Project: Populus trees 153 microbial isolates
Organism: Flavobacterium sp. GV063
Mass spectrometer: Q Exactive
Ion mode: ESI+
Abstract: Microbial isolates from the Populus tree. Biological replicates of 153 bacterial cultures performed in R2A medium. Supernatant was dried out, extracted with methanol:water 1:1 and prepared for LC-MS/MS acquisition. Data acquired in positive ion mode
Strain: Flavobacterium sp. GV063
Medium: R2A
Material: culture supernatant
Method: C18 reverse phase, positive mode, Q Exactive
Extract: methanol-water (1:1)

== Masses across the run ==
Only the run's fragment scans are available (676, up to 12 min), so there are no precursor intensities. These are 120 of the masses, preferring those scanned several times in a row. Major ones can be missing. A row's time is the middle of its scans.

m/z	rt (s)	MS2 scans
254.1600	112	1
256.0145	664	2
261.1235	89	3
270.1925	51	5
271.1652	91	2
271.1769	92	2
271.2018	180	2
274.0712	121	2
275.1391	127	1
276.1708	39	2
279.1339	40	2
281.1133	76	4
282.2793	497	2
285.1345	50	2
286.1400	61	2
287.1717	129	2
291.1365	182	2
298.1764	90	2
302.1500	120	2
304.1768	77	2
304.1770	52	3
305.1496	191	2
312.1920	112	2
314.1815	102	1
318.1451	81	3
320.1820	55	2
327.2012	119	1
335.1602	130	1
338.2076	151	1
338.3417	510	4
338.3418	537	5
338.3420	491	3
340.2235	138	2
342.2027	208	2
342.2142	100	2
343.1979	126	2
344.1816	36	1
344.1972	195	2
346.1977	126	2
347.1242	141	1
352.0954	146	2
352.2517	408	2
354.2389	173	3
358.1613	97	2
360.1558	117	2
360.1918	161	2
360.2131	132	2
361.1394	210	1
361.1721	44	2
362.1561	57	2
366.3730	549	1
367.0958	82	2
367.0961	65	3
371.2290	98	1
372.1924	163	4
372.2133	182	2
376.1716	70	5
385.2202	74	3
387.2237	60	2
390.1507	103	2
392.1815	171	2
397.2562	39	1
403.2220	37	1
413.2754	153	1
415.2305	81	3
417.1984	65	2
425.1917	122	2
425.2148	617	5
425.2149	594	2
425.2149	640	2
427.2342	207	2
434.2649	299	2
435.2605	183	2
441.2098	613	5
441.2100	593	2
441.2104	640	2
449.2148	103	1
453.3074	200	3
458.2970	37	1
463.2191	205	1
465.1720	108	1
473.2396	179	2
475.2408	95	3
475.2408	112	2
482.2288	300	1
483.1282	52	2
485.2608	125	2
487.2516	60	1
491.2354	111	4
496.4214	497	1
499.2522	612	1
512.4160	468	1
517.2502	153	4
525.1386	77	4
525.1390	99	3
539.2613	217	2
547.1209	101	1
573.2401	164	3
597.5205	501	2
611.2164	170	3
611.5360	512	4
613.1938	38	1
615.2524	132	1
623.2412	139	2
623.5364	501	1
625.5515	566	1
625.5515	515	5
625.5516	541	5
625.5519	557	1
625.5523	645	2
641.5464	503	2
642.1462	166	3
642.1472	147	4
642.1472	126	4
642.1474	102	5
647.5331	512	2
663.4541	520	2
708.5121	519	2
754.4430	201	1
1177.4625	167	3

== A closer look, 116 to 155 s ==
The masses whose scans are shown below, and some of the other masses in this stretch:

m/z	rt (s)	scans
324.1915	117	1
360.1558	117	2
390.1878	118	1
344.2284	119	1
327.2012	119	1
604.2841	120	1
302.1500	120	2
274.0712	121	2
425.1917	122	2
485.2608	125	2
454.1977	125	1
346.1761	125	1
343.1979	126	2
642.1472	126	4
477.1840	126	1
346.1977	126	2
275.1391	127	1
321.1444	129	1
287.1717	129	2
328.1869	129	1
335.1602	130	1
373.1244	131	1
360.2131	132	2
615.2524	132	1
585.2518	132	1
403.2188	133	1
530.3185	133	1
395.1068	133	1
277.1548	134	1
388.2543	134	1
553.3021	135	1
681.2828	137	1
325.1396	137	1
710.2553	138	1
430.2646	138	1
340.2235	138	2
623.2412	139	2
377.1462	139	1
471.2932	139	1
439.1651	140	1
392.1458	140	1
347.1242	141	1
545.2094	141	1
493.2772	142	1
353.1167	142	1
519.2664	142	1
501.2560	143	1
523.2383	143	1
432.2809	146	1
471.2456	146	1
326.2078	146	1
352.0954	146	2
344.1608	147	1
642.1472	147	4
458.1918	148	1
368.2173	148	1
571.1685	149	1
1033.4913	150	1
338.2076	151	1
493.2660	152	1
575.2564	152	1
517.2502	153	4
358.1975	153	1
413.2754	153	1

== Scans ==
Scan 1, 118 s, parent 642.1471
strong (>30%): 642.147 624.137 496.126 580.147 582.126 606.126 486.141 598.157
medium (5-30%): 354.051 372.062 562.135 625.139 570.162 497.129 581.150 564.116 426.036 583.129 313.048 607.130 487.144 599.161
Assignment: Precursor ion composition C25H31F3NO13S+; no structure assigned.
Peak assignments:
- 354.051 C8H17FNO11S+
- 372.062 C8H19FNO12S+
- 426.036 C13H16NO13S+
- 564.116 C23H25F3NO10S+ (loss of C2H6O3)
- 580.147 C24H29F3NO10S+ (loss of CH2O3)
- 582.126 C23H27F3NO11S+ (loss of C2H4O2)
- 598.157 C24H31F3NO11S+ (loss of CO2)
- 606.126 C25H27F3NO11S+ (loss of 2 H2O)
- 624.137 C25H29F3NO12S+ (loss of H2O)
- 642.147 C25H31F3NO13S+ precursor

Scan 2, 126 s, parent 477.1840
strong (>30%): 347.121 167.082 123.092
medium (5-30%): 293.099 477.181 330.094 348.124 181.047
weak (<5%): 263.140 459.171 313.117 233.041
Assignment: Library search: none. Formula: undetermined. Fragments with one fitting formula: 167.082 C8H11N2O2+, 123.092 C7H11N2+.

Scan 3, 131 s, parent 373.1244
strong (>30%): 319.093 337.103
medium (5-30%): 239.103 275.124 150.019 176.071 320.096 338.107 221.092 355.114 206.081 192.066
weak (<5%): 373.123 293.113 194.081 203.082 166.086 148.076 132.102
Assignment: Composition C15H21N2O9+; not identified further. (p = 0.97).
Peak assignments:
- 132.102 C6H14NO2+
- 148.076 C9H10NO+
- 150.019 C7H4NO3+
- 166.086 C9H12NO2+
- 176.071 C10H10NO2+ (loss of C5H11NO7)
- 192.066 C10H10NO3+ (loss of C5H11NO6)
- 194.081 C10H12NO3+ (loss of C5H9NO6)
- 203.082 C11H11N2O2+ (loss of C4H10O7)
- 206.081 C11H12NO3+ (loss of C4H9NO6)
- 221.092 C11H13N2O3+ (loss of C4H8O6)
- 239.103 C11H15N2O4+ (loss of C4H6O5)
- 275.124 C11H19N2O6+ (loss of C4H2O3)
- 293.113 C14H17N2O5+ (loss of CH4O4)
- 319.093 C15H15N2O6+ (loss of 3 H2O)
- 337.103 C15H17N2O7+ (loss of 2 H2O)
- 355.114 C15H19N2O8+ (loss of H2O)
- 373.123 C15H21N2O9+ precursor

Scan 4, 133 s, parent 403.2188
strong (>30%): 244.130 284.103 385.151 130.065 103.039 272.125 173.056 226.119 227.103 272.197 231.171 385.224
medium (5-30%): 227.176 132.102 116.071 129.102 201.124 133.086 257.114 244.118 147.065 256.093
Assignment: Best ion formula, uncertain: C17H31N4O7+. (p = 0.78).
Peak assignments:
- 103.039 C4H7O3+
- 116.071 C5H10NO2+
- 129.102 C6H13N2O+
- 130.065 C9H8N+
- 132.102 C6H14NO2+
- 133.086 C6H13O3+
- 147.065 C6H11O4+
- 173.056 C6H9N2O4+
- 201.124 C9H17N2O3+
- 226.119 C10H16N3O3+ (loss of C7H15NO4)
- 227.103 C10H15N2O4+ (loss of C7H16N2O3)
- 227.176 C12H23N2O2+ (loss of C5H8N2O5)
- 231.171 C11H23N2O3+ (loss of C6H8N2O4)
- 244.118 C11H18NO5+ (loss of C6H13N3O2)
- 244.130 C10H18N3O4+ (loss of C7H13NO3)
- 256.093 C10H14N3O5+ (loss of C7H17NO2)
- 257.114 C11H17N2O5+ (loss of C6H14N2O2)
- 272.125 C11H18N3O5+ (loss of C6H13NO2)
- 272.197 C13H26N3O3+ (loss of C4H5NO4)

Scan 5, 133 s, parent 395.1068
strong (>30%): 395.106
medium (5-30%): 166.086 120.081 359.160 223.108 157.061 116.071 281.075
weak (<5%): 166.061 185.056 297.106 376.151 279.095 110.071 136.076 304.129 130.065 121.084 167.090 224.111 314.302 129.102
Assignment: C15H20N2NaO9+; most likely C15H20N2O9 as [M+Na]+. No structure assigned. This ion alone may not settle the call. (p = 0.88).
Peak assignments:
- 116.071 C5H10NO2+
- 120.081 C8H10N+
- 129.102 C6H13N2O+
- 130.065 C9H8N+
- 136.076 C8H10NO+
- 157.061 C6H9N2O3+
- 166.086 C9H12NO2+
- 185.056 C7H9N2O4+
- 223.108 C11H15N2O3+ (loss of C4H5NaO6)
- 279.095 C11H16N2NaO5+ (loss of C4H4O4)
- 281.075 C10H14N2NaO6+ (loss of C5H6O3)
- 297.106 C11H18N2NaO6+ (loss of C4H2O3)
- 395.106 C15H20N2NaO9+ precursor

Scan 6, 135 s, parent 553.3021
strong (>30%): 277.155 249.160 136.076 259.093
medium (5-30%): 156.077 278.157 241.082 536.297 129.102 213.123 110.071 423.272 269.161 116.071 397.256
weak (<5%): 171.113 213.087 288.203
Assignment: Composition C30H41N4O6+; not identified further. (p = 0.99). Likely class: Carboxylic acids and derivatives.
Peak assignments:
- 110.071 C5H8N3+
- 116.071 C5H10NO2+
- 129.102 C6H13N2O+
- 136.076 C8H10NO+
- 156.077 C6H10N3O2+
- 171.113 C8H15N2O2+
- 213.087 C9H13N2O4+
- 213.123 C10H17N2O3+
- 241.082 C10H13N2O5+
- 249.160 C14H21N2O2+
- 259.093 C10H15N2O6+
- 269.161 C12H21N4O3+
- 277.155 C15H21N2O3+

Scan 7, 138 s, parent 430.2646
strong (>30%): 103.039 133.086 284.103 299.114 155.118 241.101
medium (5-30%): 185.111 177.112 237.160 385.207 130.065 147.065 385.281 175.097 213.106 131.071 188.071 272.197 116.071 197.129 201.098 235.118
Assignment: Composition C18H40NO10+; not identified further. (p = 0.91).
Peak assignments:
- 103.039 C4H7O3+
- 131.071 C6H11O3+
- 133.086 C6H13O3+
- 147.065 C6H11O4+
- 175.097 C8H15O4+
- 177.112 C8H17O4+
- 188.071 C11H10NO2+
- 235.118 C10H19O6+
- 385.207 C16H33O10+ (loss of C2H7N)

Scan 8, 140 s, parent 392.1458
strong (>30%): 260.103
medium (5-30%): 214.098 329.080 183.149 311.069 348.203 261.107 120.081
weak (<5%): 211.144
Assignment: C18H22N3O7+; most likely C18H21N3O7 as [M+H]+. No structure assigned. (p = 0.94).
Structure candidates for C18H21N3O7 [M+H]+, most likely first:
- O=C(NC(Cc1ccccc1)C(=O)O)c1cn(C2OC(CO)C(O)C2O)cn1 (in silico) (0.12)
- not listed (0.88)
Peak assignments:
- 120.081 C8H10N+
- 214.098 C12H12N3O+ (loss of C6H10O6)
- 260.103 C13H14N3O3+ (loss of C5H8O4)

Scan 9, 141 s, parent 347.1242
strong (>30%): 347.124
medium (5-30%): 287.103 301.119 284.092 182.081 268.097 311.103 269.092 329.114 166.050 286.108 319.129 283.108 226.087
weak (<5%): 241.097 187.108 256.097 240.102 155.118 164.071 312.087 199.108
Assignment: C17H19N2O6+; most likely C17H18N2O6 as [M+H]+. No structure assigned. (p = 0.77).
Peak assignments:
- 164.071 C9H10NO2+ (loss of C8H9NO4)
- 166.050 C8H8NO3+ (loss of C9H11NO3)
- 182.081 C9H12NO3+ (loss of C8H7NO3)
- 199.108 C9H15N2O3+ (loss of C8H4O3)
- 226.087 C14H12NO2+ (loss of C3H7NO4)
- 240.102 C15H14NO2+ (loss of C2H5NO4)
- 241.097 C14H13N2O2+ (loss of C3H6O4)
- 256.097 C15H14NO3+ (loss of C2H5NO3)
- 268.097 C16H14NO3+ (loss of CH5NO3)
- 269.092 C15H13N2O3+ (loss of C2H6O3)
- 283.108 C16H15N2O3+ (loss of CH2O2 + H2O)
- 284.092 C16H14NO4+ (loss of CH5NO2)
- 286.108 C16H16NO4+ (loss of CH3NO2)
- 287.103 C15H15N2O4+ (loss of C2H4O2)
- 301.119 C16H17N2O4+ (loss of CH2O2)
- 311.103 C17H15N2O4+ (loss of 2 H2O)
- 312.087 C17H14NO5+ (loss of H2O + NH3)
- 319.129 C16H19N2O5+ (loss of CO)
- 329.114 C17H17N2O5+ (loss of H2O)
- 347.124 C17H19N2O6+ precursor

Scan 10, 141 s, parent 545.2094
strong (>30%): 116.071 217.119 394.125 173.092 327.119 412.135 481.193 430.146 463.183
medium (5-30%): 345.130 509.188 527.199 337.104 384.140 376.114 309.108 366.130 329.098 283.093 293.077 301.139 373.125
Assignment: C22H33N4O12+; most likely C22H32N4O12 as [M+H]+. No structure assigned. (p = 0.99).
Peak assignments:
- 116.071 C5H10NO2+
- 173.092 C7H13N2O3+
- 217.119 C9H17N2O4+
- 283.093 C12H15N2O6+
- 293.077 C13H13N2O6+
- 301.139 C13H21N2O6+
- 309.108 C14H17N2O6+
- 327.119 C14H19N2O7+
- 329.098 C13H17N2O8+
- 337.104 C15H17N2O7+
- 345.130 C14H21N2O8+
- 366.130 C16H20N3O7+ (loss of C6H13NO5)
- 373.125 C15H21N2O9+ (loss of C7H12N2O3)
- 376.114 C19H20O8+•
- 384.140 C16H22N3O8+ (loss of C6H11NO4)
- 394.125 C17H20N3O8+ (loss of C5H13NO4)
- 412.135 C17H22N3O9+ (loss of C5H11NO3)
- 430.146 C17H24N3O10+ (loss of C5H9NO2)
- 481.193 C21H29N4O9+ (loss of CH2O2 + H2O)
- 509.188 C22H29N4O10+ (loss of 2 H2O)
- 527.199 C22H31N4O11+ (loss of H2O)

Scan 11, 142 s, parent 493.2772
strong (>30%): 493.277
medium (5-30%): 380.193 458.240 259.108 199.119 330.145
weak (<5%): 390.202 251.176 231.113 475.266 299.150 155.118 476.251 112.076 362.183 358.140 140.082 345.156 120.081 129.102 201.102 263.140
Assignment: C23H37N6O6+; most likely C23H36N6O6 as [M+H]+. No structure assigned. (p = 0.91).
Peak assignments:
- 112.076 C6H10NO+
- 120.081 C8H10N+
- 129.102 C6H13N2O+
- 140.082 C6H10N3O+
- 155.118 C8H15N2O+
- 199.119 C8H15N4O2+
- 201.102 C12H13N2O+
- 231.113 C13H15N2O2+
- 251.176 C14H23N2O2+
- 259.108 C14H15N2O3+
- 263.140 C14H19N2O3+
- 330.145 C17H20N3O4+ (loss of C6H17N3O2)
- 345.156 C17H21N4O4+ (loss of C6H16N2O2)
- 362.183 C17H24N5O4+ (loss of C6H13NO2)
- 380.193 C17H26N5O5+ (loss of C6H11NO)
- 390.202 C20H28N3O5+ (loss of C3H9N3O)
- 458.240 C23H32N5O5+ (loss of H2O + NH3)
- 475.266 C23H35N6O5+ (loss of H2O)
- 476.251 C23H34N5O6+ (loss of NH3)
- 493.277 C23H37N6O6+ precursor

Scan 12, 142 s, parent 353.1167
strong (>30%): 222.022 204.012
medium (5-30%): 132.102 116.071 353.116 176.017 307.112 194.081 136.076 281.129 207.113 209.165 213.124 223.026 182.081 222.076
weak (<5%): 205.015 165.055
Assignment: C16H21N2O5S+; most likely C16H20N2O5S as [M+H]+. No structure assigned. (p = 0.79).
Peak assignments:
- 116.071 C5H10NO2+
- 132.102 C6H14NO2+
- 136.076 C8H10NO+
- 165.055 C9H9O3+ (loss of C7H12N2O2S)
- 176.017 C9H6NOS+ (loss of C7H15NO4)
- 182.081 C9H12NO3+ (loss of C7H9NO2S)
- 194.081 C10H12NO3+ (loss of C6H9NO2S)
- 204.012 C10H6NO2S+ (loss of C6H15NO3)
- 207.113 C11H15N2O2+ (loss of C5H6O3S)
- 213.124 C10H17N2O3+ (loss of C6H4O2S)
- 222.022 C10H8NO3S+ (loss of C6H13NO2)
- 222.076 C11H12NO4+ (loss of C5H9NOS)
- 307.112 C15H19N2O3S+ (loss of CH2O2)
- 353.116 C16H21N2O5S+ precursor

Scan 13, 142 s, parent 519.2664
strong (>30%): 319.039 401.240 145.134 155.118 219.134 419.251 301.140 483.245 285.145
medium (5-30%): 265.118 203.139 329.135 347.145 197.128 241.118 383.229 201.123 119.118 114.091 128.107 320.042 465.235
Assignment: C22H39N4O10+; most likely C22H38N4O10 as [M+H]+. No structure assigned. (p = 0.97). Likely class: Fatty Acyls.
Peak assignments:
- 114.091 C6H12NO+
- 119.118 C5H15N2O+
- 128.107 C7H14NO+
- 145.134 C7H17N2O+
- 155.118 C8H15N2O+
- 197.128 C10H17N2O2+
- 201.123 C9H17N2O3+
- 203.139 C9H19N2O3+
- 219.134 C9H19N2O4+
- 241.118 C11H17N2O4+
- 265.118 C13H17N2O4+
- 285.145 C13H21N2O5+
- 301.140 C13H21N2O6+
- 329.135 C14H21N2O7+ (loss of C8H18N2O3)
- 347.145 C14H23N2O8+ (loss of C8H16N2O2)
- 419.251 C18H35N4O7+ (loss of C4H4O3)
- 465.235 C22H33N4O7+ (loss of 3 H2O)
- 483.245 C22H35N4O8+ (loss of 2 H2O)

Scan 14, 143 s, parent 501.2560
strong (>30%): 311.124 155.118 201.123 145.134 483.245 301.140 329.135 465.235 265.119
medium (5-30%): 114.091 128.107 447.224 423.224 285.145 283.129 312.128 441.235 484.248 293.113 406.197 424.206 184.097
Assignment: Appears at about the same time as scan 13, and together they fit one molecule, C22H38N4O10, as [M+H]+ there and [M+H-H2O]+ here. The ion is then C22H37N4O9+.
Peak assignments:
- 114.091 C6H12NO+
- 128.107 C7H14NO+
- 145.134 C7H17N2O+
- 155.118 C8H15N2O+
- 184.097 C9H14NO3+
- 201.123 C9H17N2O3+
- 265.119 C13H17N2O4+
- 283.129 C13H19N2O5+
- 285.145 C13H21N2O5+
- 293.113 C14H17N2O5+
- 301.140 C13H21N2O6+
- 311.124 C14H19N2O6+ (loss of C8H18N2O3)
- 329.135 C14H21N2O7+ (loss of C8H16N2O2)
- 406.197 C20H28N3O6+
- 423.224 C20H31N4O6+ (loss of C2H6O3)
- 441.235 C20H33N4O7+ (loss of C2H4O2)
- 447.224 C22H31N4O6+ (loss of 3 H2O)
- 465.235 C22H33N4O7+ (loss of 2 H2O)
- 483.245 C22H35N4O8+ (loss of H2O)

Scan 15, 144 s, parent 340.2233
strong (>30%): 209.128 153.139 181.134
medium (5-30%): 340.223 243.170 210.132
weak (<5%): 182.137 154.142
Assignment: C17H30N3O4+; most likely C17H29N3O4 as [M+H]+. No structure assigned. (p = 0.98).
Peak assignments:
- 153.139 C9H17N2+ (loss of C8H13NO4)
- 181.134 C10H17N2O+ (loss of C7H13NO3)
- 209.128 C11H17N2O2+ (loss of C6H13NO2)
- 243.170 C12H23N2O3+ (loss of C5H7NO)
- 340.223 C17H30N3O4+ precursor

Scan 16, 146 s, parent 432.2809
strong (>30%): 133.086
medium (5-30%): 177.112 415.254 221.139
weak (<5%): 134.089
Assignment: [M+NH4]+ of C18H38O10: Nonaethylene glycol, OCCOCCOCCOCCOCCOCCOCCOCCOCCO. (p = 0.92).
Structure candidates for C18H38O10 [M+NH4]+, most likely first:
- Nonaethylene glycol, OCCOCCOCCOCCOCCOCCOCCOCCOCCO (0.92)
- not listed (0.08)
Peak assignments:
- 133.086 C6H13O3+ (piece *CCOCCOCCO)
- 177.112 C8H17O4+ (piece *CCOCCOCCOCCO)
- 221.139 C10H21O5+ (piece *CCOCCOCCOCCOCCO)
- 415.254 C18H39O10+ (loss of NH3)

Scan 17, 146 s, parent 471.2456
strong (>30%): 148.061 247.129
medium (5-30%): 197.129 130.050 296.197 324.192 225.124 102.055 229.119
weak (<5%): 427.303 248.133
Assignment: C21H35N4O8+; most likely C21H34N4O8 as [M+H]+. No structure assigned. (p = 0.97).
Peak assignments:
- 102.055 C4H8NO2+
- 130.050 C5H8NO3+
- 148.061 C5H10NO4+
- 197.129 C10H17N2O2+
- 225.124 C11H17N2O3+
- 229.119 C10H17N2O4+
- 247.129 C10H19N2O5+
- 296.197 C15H26N3O3+ (loss of C6H9NO5)
- 324.192 C16H26N3O4+ (loss of C5H9NO4)

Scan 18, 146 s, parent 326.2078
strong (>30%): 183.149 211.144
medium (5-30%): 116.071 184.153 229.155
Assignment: C16H28N3O4+; most likely C16H27N3O4 as [M+H]+. No structure assigned. (p = 0.99).
Structure candidates for C16H27N3O4 [M+H]+, most likely first:
- Pro-Ile-Pro, CCC(C)C(NC(=O)C1CCCN1)C(=O)N1CCCC1C(=O)O (0.47)
- Pro-Leu-Pro, CC(C)CC(NC(=O)C1CCCN1)C(=O)N1CCCC1C(=O)O (0.14)
- not listed (0.39)
Peak assignments:
- 116.071 C5H10NO2+
- 183.149 C10H19N2O+ (loss of C6H9NO3)
- 211.144 C11H19N2O2+ (loss of C5H9NO2)
- 229.155 C11H21N2O3+ (loss of C5H7NO)

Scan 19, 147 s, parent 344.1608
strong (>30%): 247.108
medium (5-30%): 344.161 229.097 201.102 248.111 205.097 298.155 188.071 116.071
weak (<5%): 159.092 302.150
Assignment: C18H22N3O4+; most likely C18H21N3O4 as [M+H]+. No structure assigned. (p = 0.95).
Peak assignments:
- 116.071 C5H10NO2+
- 159.092 C10H11N2+ (loss of C8H11NO4)
- 188.071 C11H10NO2+ (loss of C7H12N2O2)
- 201.102 C12H13N2O+ (loss of C6H9NO3)
- 205.097 C11H13N2O2+ (loss of C7H9NO2)
- 229.097 C13H13N2O2+ (loss of C5H9NO2)
- 247.108 C13H15N2O3+ (loss of C5H7NO)
- 298.155 C17H20N3O2+ (loss of CH2O2)
- 302.150 C16H20N3O3+ (loss of C2H2O)
- 344.161 C18H22N3O4+ precursor

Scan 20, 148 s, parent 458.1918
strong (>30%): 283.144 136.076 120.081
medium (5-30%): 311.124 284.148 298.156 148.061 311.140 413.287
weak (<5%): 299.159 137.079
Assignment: C23H28N3O7+; most likely C23H27N3O7 as [M+H]+. No structure assigned. (p = 0.98).
Structure candidates for C23H27N3O7 [M+H]+, most likely first:
- Phe-Tyr-Glu, NC(Cc1ccccc1)C(=O)NC(Cc1ccc(O)cc1)C(=O)NC(CCC(=O)O)C(=O)O (0.44)
- Tyr-Phe-Glu, NC(Cc1ccc(O)cc1)C(=O)NC(Cc1ccccc1)C(=O)NC(CCC(=O)O)C(=O)O (0.05)
- not listed (0.51)
Peak assignments:
- 120.081 C8H10N+
- 136.076 C8H10NO+
- 148.061 C5H10NO4+
- 283.144 C17H19N2O2+ (loss of C6H9NO5)
- 298.156 C17H20N3O2+ (loss of C6H8O5)
- 311.124 C14H19N2O6+ (loss of C9H9NO)
- 311.140 C18H19N2O3+ (loss of C5H9NO4)

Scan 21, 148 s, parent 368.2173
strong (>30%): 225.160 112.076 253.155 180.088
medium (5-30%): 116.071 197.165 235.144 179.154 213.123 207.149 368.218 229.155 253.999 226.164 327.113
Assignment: C18H30N3O5+; most likely C18H29N3O5 as [M+H]+. No structure assigned. (p = 0.96).
Peak assignments:
- 112.076 C6H10NO+
- 116.071 C5H10NO2+
- 179.154 C11H19N2+ (loss of C7H11NO5)
- 197.165 C11H21N2O+ (loss of C7H9NO4)
- 207.149 C12H19N2O+ (loss of C6H11NO4)
- 213.123 C10H17N2O3+ (loss of C8H13NO2)
- 225.160 C12H21N2O2+ (loss of C6H9NO3)
- 229.155 C11H21N2O3+ (loss of C7H9NO2)
- 235.144 C13H19N2O2+ (loss of C5H11NO3)
- 253.155 C13H21N2O3+ (loss of C5H9NO2)
- 368.218 C18H30N3O5+ precursor

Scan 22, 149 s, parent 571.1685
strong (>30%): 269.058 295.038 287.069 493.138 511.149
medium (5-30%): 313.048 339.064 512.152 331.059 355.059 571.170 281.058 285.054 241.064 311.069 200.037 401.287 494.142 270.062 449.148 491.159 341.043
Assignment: C24H24FN8O8+ fits the precursor's mass; [M+H]+ of C24H23FN8O8. Structure not assigned.
Peak assignments:
- 339.064 C15H8FN6O3+
- 493.138 C22H18FN8O5+ (loss of C2H6O3)
- 511.149 C22H20FN8O6+ (loss of C2H4O2)
- 571.170 C24H24FN8O8+ precursor

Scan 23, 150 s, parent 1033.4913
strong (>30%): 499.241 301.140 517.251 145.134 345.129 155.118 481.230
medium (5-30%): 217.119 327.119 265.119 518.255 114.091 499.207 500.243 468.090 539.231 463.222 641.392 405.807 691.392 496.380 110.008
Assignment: Composition C44H73N8O20+; not identified further. (p = 0.98). Likely class: Fatty Acyls.
Peak assignments:
- 110.008 CH4NO5+
- 114.091 C6H12NO+
- 145.134 C7H17N2O+
- 155.118 C8H15N2O+
- 301.140 C13H21N2O6+
- 345.129 C14H21N2O8+
- 496.380 C32H50NO3+

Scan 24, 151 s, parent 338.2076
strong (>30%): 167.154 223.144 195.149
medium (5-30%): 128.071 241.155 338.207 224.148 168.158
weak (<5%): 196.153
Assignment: C17H28N3O4+; most likely C17H27N3O4 as [M+H]+. No structure assigned. (p = 0.89). Likely class: Carboxylic acids and derivatives.
Peak assignments:
- 128.071 C6H10NO2+
- 167.154 C10H19N2+ (loss of C7H9NO4)
- 195.149 C11H19N2O+ (loss of C6H9NO3)
- 223.144 C12H19N2O2+ (loss of C5H9NO2)
- 241.155 C12H21N2O3+ (loss of C5H7NO)
- 338.207 C17H28N3O4+ precursor

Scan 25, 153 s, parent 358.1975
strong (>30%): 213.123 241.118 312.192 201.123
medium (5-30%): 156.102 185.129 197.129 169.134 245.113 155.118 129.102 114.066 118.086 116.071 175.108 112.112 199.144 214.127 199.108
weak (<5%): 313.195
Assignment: C16H28N3O6+; most likely C16H27N3O6 as [M+H]+. No structure assigned. (p = 0.99). Likely class: Carboxylic acids and derivatives.
Peak assignments:
- 112.112 C7H14N+
- 114.066 C4H8N3O+
- 116.071 C5H10NO2+
- 118.086 C5H12NO2+
- 129.102 C6H13N2O+
- 155.118 C8H15N2O+
- 156.102 C8H14NO2+
- 169.134 C9H17N2O+ (loss of C7H11NO5)
- 175.108 C7H15N2O3+ (loss of C9H13NO3)
- 185.129 C9H17N2O2+ (loss of C7H11NO4)
- 197.129 C10H17N2O2+ (loss of C6H11NO4)
- 199.108 C9H15N2O3+ (loss of C7H13NO3)
- 199.144 C10H19N2O2+ (loss of C6H9NO4)
- 201.123 C9H17N2O3+ (loss of C7H11NO3)
- 213.123 C10H17N2O3+ (loss of C6H11NO3)
- 241.118 C11H17N2O4+ (loss of C5H11NO2)
- 245.113 C10H17N2O5+ (loss of C6H11NO)
- 312.192 C15H26N3O4+ (loss of CH2O2)

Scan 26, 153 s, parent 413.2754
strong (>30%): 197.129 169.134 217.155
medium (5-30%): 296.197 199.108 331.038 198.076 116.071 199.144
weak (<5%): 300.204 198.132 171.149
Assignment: C20H37N4O5+; most likely C20H36N4O5 as [M+H]+. No structure assigned. (p = 0.99). Likely class: Polypeptides.
Structure candidates for C20H36N4O5 [M+H]+, most likely first:
- CC(C)C(NC(=O)C(NC(=O)C(NC(=O)C1CCCN1)C(C)C)C(C)C)C(=O)O (in silico) (0.19)
- not listed (0.81)
Peak assignments:
- 116.071 C5H10NO2+
- 169.134 C9H17N2O+
- 171.149 C9H19N2O+
- 197.129 C10H17N2O2+
- 198.076 C9H12NO4+
- 199.108 C9H15N2O3+
- 199.144 C10H19N2O2+
- 217.155 C10H21N2O3+ (loss of C10H16N2O2)
- 296.197 C15H26N3O3+ (loss of C5H11NO2)

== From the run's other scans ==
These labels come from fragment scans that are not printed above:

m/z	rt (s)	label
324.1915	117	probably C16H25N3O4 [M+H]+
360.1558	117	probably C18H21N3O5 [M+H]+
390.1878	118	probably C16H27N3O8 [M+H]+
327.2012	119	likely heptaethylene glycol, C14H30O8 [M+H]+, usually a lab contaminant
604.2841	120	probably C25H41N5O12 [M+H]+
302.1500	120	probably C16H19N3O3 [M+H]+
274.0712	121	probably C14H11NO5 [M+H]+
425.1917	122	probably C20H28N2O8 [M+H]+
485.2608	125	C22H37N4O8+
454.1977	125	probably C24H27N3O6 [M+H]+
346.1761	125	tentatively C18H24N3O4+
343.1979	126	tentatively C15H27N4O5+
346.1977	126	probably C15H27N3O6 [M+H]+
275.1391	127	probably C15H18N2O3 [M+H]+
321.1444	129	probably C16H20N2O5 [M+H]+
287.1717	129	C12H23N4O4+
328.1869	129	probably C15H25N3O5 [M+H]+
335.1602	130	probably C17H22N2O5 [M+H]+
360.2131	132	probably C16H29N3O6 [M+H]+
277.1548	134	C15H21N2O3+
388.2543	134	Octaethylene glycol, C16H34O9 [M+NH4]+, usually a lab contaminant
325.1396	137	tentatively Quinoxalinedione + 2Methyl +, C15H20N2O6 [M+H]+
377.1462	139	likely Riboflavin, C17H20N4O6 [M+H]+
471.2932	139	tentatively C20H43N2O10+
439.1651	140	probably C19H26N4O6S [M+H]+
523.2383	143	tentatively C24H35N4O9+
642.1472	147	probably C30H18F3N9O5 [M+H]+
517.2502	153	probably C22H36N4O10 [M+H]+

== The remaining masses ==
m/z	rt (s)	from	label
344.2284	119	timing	probably [M+NH4]+ of the molecule that gives 327.2012 (likely heptaethylene glycol), usually a lab contaminant
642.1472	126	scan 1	C25H31F3NO13S+
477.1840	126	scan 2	unlabelled
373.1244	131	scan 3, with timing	probably [M+H]+ of the molecule that gives 395.1068 (C15H20N2O9)
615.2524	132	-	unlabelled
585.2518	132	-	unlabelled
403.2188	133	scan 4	tentatively C17H31N4O7+
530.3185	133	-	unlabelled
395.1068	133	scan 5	probably C15H20N2O9 [M+Na]+
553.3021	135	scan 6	C30H41N4O6+
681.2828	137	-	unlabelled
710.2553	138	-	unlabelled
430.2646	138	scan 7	C18H40NO10+
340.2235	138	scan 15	probably C17H29N3O4 [M+H]+
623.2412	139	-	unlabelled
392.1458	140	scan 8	probably C18H21N3O7 [M+H]+
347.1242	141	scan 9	probably C17H18N2O6 [M+H]+
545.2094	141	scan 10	probably C22H32N4O12 [M+H]+
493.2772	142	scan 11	probably C23H36N6O6 [M+H]+
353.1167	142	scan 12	probably C16H20N2O5S [M+H]+
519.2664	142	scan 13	probably C22H38N4O10 [M+H]+
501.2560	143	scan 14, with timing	probably [M+H-H2O]+ of the molecule that gives 519.2664 (C22H38N4O10)
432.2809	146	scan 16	Nonaethylene glycol, C18H38O10 [M+NH4]+, usually a lab contaminant
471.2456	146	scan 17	probably C21H34N4O8 [M+H]+
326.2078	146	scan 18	probably C16H27N3O4 [M+H]+
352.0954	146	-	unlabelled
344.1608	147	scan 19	probably C18H21N3O4 [M+H]+
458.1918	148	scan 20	probably C23H27N3O7 [M+H]+
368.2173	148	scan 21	probably C18H29N3O5 [M+H]+
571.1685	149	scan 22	probably C24H23FN8O8 [M+H]+
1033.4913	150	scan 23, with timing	probably [2M+H]+ of the molecule that gives 517.2502 (C22H36N4O10)
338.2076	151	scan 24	probably C17H27N3O4 [M+H]+
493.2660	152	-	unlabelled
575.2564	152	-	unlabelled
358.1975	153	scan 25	probably C16H27N3O6 [M+H]+
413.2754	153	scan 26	probably C20H36N4O5 [M+H]+

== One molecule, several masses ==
- At 119 s, 2 masses probably come from one molecule, likely heptaethylene glycol (C14H30O8), usually a lab contaminant: 327.2012 [M+H]+ and 344.2284 [M+NH4]+.
- At 133 s, 2 masses probably come from one molecule, C15H20N2O9: 395.1068 [M+Na]+ and 373.1244 [M+H]+.
- At 142 s, 2 masses probably come from one molecule, C22H38N4O10: 519.2664 [M+H]+ and 501.2560 [M+H-H2O]+.
- At 153 s, 2 masses probably come from one molecule, C22H36N4O10: 517.2502 [M+H]+ and 1033.4913 [2M+H]+.